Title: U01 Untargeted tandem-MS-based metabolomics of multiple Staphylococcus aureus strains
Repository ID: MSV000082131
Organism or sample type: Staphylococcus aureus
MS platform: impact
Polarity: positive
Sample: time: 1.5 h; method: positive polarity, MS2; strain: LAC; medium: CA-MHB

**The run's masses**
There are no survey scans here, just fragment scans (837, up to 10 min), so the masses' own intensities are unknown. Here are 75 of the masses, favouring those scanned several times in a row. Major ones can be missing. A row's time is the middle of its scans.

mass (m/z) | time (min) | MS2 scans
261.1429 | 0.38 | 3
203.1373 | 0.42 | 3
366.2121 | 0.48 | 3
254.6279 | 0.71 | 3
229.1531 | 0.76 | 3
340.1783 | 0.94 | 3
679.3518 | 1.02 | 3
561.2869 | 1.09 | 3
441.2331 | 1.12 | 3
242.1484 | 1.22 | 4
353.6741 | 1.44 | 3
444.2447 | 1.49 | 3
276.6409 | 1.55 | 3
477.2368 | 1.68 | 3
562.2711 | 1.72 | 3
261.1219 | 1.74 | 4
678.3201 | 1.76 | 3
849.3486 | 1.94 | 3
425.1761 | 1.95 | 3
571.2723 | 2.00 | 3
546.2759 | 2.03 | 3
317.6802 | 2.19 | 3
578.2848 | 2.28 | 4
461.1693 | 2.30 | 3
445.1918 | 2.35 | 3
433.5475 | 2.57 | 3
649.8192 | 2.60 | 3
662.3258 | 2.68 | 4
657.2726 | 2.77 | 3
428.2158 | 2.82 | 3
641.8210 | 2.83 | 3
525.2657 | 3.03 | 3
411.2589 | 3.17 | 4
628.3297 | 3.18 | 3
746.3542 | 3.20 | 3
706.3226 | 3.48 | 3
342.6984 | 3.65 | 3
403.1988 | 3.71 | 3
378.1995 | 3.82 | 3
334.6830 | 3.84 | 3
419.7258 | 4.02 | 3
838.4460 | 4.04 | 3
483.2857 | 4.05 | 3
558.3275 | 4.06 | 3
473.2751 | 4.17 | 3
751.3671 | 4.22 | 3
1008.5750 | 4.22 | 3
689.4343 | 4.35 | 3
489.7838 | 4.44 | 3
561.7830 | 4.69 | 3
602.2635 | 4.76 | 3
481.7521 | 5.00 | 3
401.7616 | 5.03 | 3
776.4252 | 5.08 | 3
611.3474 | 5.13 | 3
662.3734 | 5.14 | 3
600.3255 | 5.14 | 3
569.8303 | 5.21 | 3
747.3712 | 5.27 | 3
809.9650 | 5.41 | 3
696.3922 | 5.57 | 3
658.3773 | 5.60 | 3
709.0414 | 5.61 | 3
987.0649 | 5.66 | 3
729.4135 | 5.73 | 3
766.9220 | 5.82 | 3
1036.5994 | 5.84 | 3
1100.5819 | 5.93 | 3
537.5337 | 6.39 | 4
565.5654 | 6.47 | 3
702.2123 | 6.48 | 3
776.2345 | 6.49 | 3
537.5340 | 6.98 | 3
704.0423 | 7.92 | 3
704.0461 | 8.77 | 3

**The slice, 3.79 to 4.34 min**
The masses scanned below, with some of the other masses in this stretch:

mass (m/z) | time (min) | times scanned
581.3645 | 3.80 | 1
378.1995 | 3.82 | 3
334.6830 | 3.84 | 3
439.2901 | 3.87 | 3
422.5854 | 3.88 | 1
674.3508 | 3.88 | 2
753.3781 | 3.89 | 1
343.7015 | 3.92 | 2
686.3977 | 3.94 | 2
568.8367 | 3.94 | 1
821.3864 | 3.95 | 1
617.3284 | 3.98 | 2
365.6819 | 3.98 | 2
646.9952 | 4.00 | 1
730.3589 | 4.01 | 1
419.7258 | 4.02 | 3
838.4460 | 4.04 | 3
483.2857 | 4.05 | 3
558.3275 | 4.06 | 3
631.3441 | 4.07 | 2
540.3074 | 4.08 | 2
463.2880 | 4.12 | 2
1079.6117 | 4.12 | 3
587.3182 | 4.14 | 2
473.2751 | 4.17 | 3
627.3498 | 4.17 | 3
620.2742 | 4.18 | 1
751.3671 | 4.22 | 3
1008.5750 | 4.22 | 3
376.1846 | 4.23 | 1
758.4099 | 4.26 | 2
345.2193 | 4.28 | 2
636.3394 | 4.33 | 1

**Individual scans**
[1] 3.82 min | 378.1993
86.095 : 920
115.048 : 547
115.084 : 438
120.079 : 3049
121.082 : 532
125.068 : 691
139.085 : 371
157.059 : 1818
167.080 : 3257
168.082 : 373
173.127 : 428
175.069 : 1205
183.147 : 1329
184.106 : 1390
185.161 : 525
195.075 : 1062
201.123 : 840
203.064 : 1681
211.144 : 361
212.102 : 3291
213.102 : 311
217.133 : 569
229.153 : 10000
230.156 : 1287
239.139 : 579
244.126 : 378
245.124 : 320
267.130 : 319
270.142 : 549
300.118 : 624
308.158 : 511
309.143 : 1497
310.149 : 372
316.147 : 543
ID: Likely magnesium adduct ion: MgC18H30N2O5+.

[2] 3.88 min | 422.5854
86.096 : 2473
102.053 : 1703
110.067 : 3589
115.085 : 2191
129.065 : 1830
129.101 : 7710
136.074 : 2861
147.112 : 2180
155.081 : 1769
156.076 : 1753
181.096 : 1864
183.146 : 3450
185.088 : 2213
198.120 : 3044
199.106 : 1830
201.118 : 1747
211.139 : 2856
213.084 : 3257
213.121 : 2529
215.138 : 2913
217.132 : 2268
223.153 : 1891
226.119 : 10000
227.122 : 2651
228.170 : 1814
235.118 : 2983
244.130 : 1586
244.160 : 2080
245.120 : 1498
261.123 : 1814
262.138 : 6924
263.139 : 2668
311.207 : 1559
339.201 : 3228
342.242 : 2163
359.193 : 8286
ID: Small ions: 115.085 C5H11N2O+, 86.096 C5H12N+.

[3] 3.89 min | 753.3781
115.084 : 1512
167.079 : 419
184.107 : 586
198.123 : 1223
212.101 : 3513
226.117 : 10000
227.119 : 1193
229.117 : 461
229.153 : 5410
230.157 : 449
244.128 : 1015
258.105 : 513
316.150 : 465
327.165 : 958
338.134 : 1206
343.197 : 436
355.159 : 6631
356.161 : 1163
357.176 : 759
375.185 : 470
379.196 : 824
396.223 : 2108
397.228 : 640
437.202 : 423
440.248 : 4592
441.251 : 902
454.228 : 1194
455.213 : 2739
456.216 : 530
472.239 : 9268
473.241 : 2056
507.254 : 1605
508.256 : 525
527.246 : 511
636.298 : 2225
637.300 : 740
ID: Likely formula C33H52N8O12 ([M+H]+, ion C33H53N8O12+).
Peak formulas, by exact mass:
m/z 229.153 C11H21N2O3+
m/z 226.117 C10H16N3O3+
m/z 212.101 C9H14N3O3+
m/z 198.123 C9H16N3O2+
m/z 184.107 C8H14N3O2+

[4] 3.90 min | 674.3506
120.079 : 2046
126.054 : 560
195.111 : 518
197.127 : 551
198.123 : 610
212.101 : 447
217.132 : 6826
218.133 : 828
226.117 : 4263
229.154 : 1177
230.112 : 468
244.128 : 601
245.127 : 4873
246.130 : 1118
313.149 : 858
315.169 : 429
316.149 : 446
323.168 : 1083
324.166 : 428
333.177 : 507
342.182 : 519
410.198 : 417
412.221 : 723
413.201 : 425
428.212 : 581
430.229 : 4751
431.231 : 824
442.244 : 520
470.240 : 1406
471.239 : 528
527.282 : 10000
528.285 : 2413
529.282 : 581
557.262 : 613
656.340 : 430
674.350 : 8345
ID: [M+H]+ of C32H47N7O9; probably CC(C)C(NC(=O)C(CO)NC(=O)C(CCC(N)=O)NC(=O)C1CCCN1C(=O)C1CCCN1C(=O)C(N)Cc1ccccc1)C(=O)O or a near isomer.
Peak formulas, by exact mass:
m/z 674.350 precursor
m/z 656.340 C32H46N7O8+ loss of H2O
m/z 413.201 C18H29N4O7+
m/z 315.169 C18H23N2O3+
m/z 245.127 C14H17N2O2+
m/z 230.112 C9H16N3O4+
m/z 229.154 C11H21N2O3+
m/z 226.117 C10H16N3O3+
m/z 217.132 C13H17N2O+
m/z 212.101 C9H14N3O3+
m/z 198.123 C9H16N3O2+
m/z 197.127 C10H17N2O2+
m/z 126.054 C6H8NO2+

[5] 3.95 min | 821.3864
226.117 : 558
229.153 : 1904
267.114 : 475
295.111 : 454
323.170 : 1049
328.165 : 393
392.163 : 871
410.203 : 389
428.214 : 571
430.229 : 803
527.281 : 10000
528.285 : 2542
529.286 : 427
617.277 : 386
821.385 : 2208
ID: Likely formula C37H56N8O11S ([M+H]+, ion C37H57N8O11S+).
Possible structures for C37H56N8O11S [M+H]+ (probability):
CC(C)C(NC(=O)C(CO)NC(=O)C(CCC(N)=O)NC(=O)C1CCCN1C(=O)C1CCCN1C(=O)C(Cc1ccccc1)NC(=O)C(N)CCS(C)=O)C(=O)O (in silico): 0.14
none of these: 0.86
Peak formulas, by exact mass:
m/z 821.385 precursor
m/z 229.153 C11H21N2O3+
m/z 226.117 C10H16N3O3+

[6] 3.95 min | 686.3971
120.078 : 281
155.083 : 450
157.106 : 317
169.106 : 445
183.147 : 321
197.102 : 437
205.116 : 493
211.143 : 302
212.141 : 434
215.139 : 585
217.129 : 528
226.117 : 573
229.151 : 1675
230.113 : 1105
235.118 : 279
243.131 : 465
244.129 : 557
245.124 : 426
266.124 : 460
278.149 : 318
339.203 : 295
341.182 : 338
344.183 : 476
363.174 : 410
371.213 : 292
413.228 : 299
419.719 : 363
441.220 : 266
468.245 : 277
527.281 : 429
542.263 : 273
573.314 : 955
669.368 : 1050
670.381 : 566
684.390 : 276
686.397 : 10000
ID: Likely formula C33H51N9O7 ([M+H]+, ion C33H52N9O7+).
Possible structures for C33H51N9O7 [M+H]+ (probability):
CCC(C)C(NC(=O)C1CCCN1C(=O)C(Cc1ccccc1)NC(=O)C1CCCN1C(=O)CNC(=O)C(N)CCCNC(=N)N)C(=O)O: 0.46
none of these: 0.54
Peak formulas, by exact mass:
m/z 669.368 C33H49N8O7+ loss of NH3
m/z 527.281 C28H39N4O6+
m/z 278.149 C14H20N3O3+
m/z 226.117 C10H16N3O3+
m/z 217.129 C8H17N4O3+
m/z 215.139 C10H19N2O3+
m/z 212.141 C15H18N+
m/z 211.143 C11H19N2O2+

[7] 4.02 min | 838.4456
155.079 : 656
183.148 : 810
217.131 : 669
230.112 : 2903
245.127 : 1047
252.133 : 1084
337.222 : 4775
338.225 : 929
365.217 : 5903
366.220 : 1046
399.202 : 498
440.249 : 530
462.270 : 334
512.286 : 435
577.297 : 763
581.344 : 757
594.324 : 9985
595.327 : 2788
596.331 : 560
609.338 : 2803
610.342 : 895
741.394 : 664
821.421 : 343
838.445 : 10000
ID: Tentatively CCC(C)C(NC(=O)C1CCCN1C(=O)CNC(=O)C1CCCN1C(=O)C(Cc1ccccc1)NC(=O)C1CCCN1)C(=O)N1CCCC1C(=O)NC(CC(N)=O)C(=O)O or a related isomer (C41H59N9O10, [M+H]+).
Peak formulas, by exact mass:
m/z 838.445 precursor
m/z 741.394 C36H53N8O9+ loss of C5H7NO
m/z 252.133 C12H18N3O3+
m/z 245.127 C14H17N2O2+
m/z 183.148 C10H19N2O+

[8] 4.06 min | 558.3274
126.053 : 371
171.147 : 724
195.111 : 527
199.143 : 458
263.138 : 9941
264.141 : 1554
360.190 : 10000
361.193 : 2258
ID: [M+H]+ of C29H43N5O6; probably CC(C)C(N)C(=O)NC(C(=O)N1CCCC1C(=O)N1CCCC1C(=O)NC(Cc1ccccc1)C(=O)O)C(C)C or a near isomer. Likely class: Polypeptides.
Peak formulas, by exact mass:
m/z 360.190 C19H26N3O4+
m/z 263.138 C14H19N2O3+
m/z 199.143 C10H19N2O2+
m/z 195.111 C10H15N2O2+

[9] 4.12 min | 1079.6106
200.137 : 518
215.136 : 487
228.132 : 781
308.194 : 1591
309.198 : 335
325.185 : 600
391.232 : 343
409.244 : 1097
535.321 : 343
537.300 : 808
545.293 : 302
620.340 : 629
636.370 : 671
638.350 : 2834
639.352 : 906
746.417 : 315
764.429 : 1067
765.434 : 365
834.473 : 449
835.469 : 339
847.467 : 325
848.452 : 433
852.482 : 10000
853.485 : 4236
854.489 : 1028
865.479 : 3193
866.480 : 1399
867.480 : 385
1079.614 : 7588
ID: Tentatively CCC(C)C(NC(=O)C(N)CC(N)=O)C(=O)N1CCCC1C(=O)N1CCCC1C(=O)NC(CC(C)C)C(=O)NC(C(=O)NC(CCC(N)=O)C(=O)NC(C(=O)N1CCCC1C(=O)NC(C(=O)O)C(C)C)C(C)O)C(C)O or a related isomer (C49H82N12O15, [M+H]+).
Possible structures for C49H82N12O15 [M+H]+ (probability):
CCC(C)C(NC(=O)C(N)CC(N)=O)C(=O)N1CCCC1C(=O)N1CCCC1C(=O)NC(CC(C)C)C(=O)NC(C(=O)NC(CCC(N)=O)C(=O)NC(C(=O)N1CCCC1C(=O)NC(C(=O)O)C(C)C)C(C)O)C(C)O: 0.34
CC(C)CC(NC(=O)C1CCCN1C(=O)C1CCCN1C(=O)C(CC(C)C)NC(=O)C(N)CC(N)=O)C(=O)NC(C(=O)NC(CCC(N)=O)C(=O)NC(C(=O)N1CCCC1C(=O)NC(C(=O)O)C(C)C)C(C)O)C(C)O (in silico): 0.03
none of these: 0.63

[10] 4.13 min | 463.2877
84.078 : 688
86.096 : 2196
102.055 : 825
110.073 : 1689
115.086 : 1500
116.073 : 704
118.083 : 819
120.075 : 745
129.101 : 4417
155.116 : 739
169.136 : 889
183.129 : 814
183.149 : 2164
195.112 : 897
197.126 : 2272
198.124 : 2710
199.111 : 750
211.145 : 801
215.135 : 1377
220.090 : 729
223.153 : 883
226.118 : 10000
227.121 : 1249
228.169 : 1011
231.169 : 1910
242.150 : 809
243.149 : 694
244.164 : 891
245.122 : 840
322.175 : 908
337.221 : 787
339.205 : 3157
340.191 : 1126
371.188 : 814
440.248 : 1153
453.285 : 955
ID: Small ions: 115.086 C5H11N2O+, 102.055 C4H8NO2+, 86.096 C5H12N+.

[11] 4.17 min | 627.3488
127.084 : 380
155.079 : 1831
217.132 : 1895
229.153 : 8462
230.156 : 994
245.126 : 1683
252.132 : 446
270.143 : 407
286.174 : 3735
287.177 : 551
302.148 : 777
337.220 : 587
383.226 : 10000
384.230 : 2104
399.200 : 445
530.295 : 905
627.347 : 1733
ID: [M+H]+ of C32H46N6O7; probably Isoleucine, L-prolyl-phenylalanyl-prolylglycyl-prolyl-, CCC(C)C(NC(=O)C1CCCN1C(=O)CNC(=O)C1CCCN1C(=O)C(Cc1ccccc1)NC(=O)C1CCCN1)C(=O)O or a near isomer.
Peak formulas, by exact mass:
m/z 627.347 precursor
m/z 530.295 C27H40N5O6+ loss of C5H7NO
m/z 302.148 C16H20N3O3+
m/z 286.174 C13H24N3O4+
m/z 270.143 C12H20N3O4+
m/z 252.132 C12H18N3O3+
m/z 245.126 C14H17N2O2+
m/z 229.153 C11H21N2O3+
m/z 217.132 C13H17N2O+

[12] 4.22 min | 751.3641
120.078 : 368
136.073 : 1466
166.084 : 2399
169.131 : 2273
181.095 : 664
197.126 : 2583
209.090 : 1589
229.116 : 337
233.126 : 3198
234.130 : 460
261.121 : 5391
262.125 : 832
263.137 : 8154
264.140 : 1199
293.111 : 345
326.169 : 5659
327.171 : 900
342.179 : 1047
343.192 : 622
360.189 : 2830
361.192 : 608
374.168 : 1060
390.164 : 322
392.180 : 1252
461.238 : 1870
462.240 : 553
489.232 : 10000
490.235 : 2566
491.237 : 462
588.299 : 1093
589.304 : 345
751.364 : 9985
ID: [M+H]+ of C38H50N6O10; probably CC(C)C(NC(=O)C1CCCN1C(=O)C(N)Cc1ccc(O)cc1)C(=O)NC(CCC(=O)O)C(=O)N1CCCC1C(=O)NC(Cc1ccccc1)C(=O)O or a near isomer.
Peak formulas, by exact mass:
m/z 751.364 precursor
m/z 392.180 C19H26N3O6+
m/z 342.179 C19H24N3O3+
m/z 326.169 C15H24N3O5+
m/z 263.137 C14H19N2O3+
m/z 261.121 C14H17N2O3+
m/z 233.126 C13H17N2O2+
m/z 209.090 C10H13N2O3+
m/z 197.126 C10H17N2O2+

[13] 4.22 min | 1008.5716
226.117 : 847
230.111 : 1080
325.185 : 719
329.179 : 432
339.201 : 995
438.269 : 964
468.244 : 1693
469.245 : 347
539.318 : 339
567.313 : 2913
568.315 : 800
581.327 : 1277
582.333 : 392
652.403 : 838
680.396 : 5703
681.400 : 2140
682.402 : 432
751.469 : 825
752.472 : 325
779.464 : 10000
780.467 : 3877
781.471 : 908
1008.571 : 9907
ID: Tentatively CCC(C)C(NC(=O)C(CCC(=O)O)NC(=O)C(CC(C)C)NC(=O)C(CCC(N)=O)NC(=O)C1CCCN1C(=O)C(N)C(C)C)C(=O)NC(C(=O)N1CCCC1C(=O)NC(CC(N)=O)C(=O)O)C(C)C or a related isomer (C46H77N11O14, [M+H]+).
Peak formulas, by exact mass:
m/z 1008.571 precursor
m/z 226.117 C10H16N3O3+

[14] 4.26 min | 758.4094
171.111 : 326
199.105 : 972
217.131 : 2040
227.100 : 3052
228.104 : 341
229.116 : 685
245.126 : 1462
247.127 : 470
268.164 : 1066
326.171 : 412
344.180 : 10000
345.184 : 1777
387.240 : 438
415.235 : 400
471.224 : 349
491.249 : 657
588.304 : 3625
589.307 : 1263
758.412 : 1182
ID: Likely formula C37H55N7O10 ([M+H]+, ion C37H56N7O10+).
Possible structures for C37H55N7O10 [M+H]+ (probability):
CC(NC(=O)C(N)C(C)C)C(=O)N1CCCC1C(=O)NC(Cc1ccccc1)C(=O)N1CCCC1C(=O)NC(CCC(=O)O)C(=O)NC(C(=O)O)C(C)C (in silico): 0.22
none of these: 0.78
Peak formulas, by exact mass:
m/z 758.412 precursor
m/z 268.164 C13H22N3O3+
m/z 227.100 C10H15N2O4+
m/z 217.131 C13H17N2O+

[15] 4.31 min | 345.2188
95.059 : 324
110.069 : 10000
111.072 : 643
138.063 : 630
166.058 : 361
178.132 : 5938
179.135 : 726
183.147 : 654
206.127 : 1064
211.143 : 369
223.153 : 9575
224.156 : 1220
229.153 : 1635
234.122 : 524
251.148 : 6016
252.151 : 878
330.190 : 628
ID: Likely magnesium adduct ion: MgC13H34N2O5Na+.

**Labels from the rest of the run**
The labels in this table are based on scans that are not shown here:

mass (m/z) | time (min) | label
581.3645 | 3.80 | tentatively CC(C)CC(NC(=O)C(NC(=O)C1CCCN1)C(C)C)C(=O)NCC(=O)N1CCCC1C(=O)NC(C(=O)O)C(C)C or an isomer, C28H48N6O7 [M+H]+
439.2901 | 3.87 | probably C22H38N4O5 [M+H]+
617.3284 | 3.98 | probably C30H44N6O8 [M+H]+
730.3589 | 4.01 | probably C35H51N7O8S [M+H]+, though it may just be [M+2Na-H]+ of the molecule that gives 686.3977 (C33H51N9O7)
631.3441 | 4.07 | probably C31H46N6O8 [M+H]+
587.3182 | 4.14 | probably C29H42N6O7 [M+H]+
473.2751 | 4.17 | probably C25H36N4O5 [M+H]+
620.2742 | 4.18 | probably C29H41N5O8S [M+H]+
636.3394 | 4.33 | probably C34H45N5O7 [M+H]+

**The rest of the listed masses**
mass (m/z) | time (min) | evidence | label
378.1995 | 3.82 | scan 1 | probably a magnesium adduct ion
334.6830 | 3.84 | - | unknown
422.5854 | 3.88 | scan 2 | unknown
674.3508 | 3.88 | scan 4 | likely CC(C)C(NC(=O)C(CO)NC(=O)C(CCC(N)=O)NC(=O)C1CCCN1C(=O)C1CCCN1C(=O)C(N)Cc1ccccc1)C(=O)O or an isomer, C32H47N7O9 [M+H]+
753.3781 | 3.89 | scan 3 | probably C33H52N8O12 [M+H]+
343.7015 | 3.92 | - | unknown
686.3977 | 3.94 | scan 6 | probably C33H51N9O7 [M+H]+
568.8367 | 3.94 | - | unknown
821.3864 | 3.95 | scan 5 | probably C37H56N8O11S [M+H]+
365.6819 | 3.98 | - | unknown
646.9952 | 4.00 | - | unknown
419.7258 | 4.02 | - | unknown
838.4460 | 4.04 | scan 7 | tentatively CCC(C)C(NC(=O)C1CCCN1C(=O)CNC(=O)C1CCCN1C(=O)C(Cc1ccccc1)NC(=O)C1CCCN1)C(=O)N1CCCC1C(=O)NC(CC(N)=O)C(=O)O or an isomer, C41H59N9O10 [M+H]+
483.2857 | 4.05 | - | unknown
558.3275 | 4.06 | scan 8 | likely CC(C)C(N)C(=O)NC(C(=O)N1CCCC1C(=O)N1CCCC1C(=O)NC(Cc1ccccc1)C(=O)O)C(C)C or an isomer, C29H43N5O6 [M+H]+
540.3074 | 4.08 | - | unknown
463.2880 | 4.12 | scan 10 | unknown
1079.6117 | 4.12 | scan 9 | tentatively CCC(C)C(NC(=O)C(N)CC(N)=O)C(=O)N1CCCC1C(=O)N1CCCC1C(=O)NC(CC(C)C)C(=O)NC(C(=O)NC(CCC(N)=O)C(=O)NC(C(=O)N1CCCC1C(=O)NC(C(=O)O)C(C)C)C(C)O)C(C)O or an isomer, C49H82N12O15 [M+H]+
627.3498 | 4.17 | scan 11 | likely Isoleucine, L-prolyl-phenylalanyl-prolylglycyl-prolyl- or an isomer, C32H46N6O7 [M+H]+
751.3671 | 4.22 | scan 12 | likely CC(C)C(NC(=O)C1CCCN1C(=O)C(N)Cc1ccc(O)cc1)C(=O)NC(CCC(=O)O)C(=O)N1CCCC1C(=O)NC(Cc1ccccc1)C(=O)O or an isomer, C38H50N6O10 [M+H]+
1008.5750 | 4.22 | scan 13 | tentatively CCC(C)C(NC(=O)C(CCC(=O)O)NC(=O)C(CC(C)C)NC(=O)C(CCC(N)=O)NC(=O)C1CCCN1C(=O)C(N)C(C)C)C(=O)NC(C(=O)N1CCCC1C(=O)NC(CC(N)=O)C(=O)O)C(C)C or an isomer, C46H77N11O14 [M+H]+
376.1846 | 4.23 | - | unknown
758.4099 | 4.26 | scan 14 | probably C37H55N7O10 [M+H]+
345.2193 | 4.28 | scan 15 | probably a magnesium adduct ion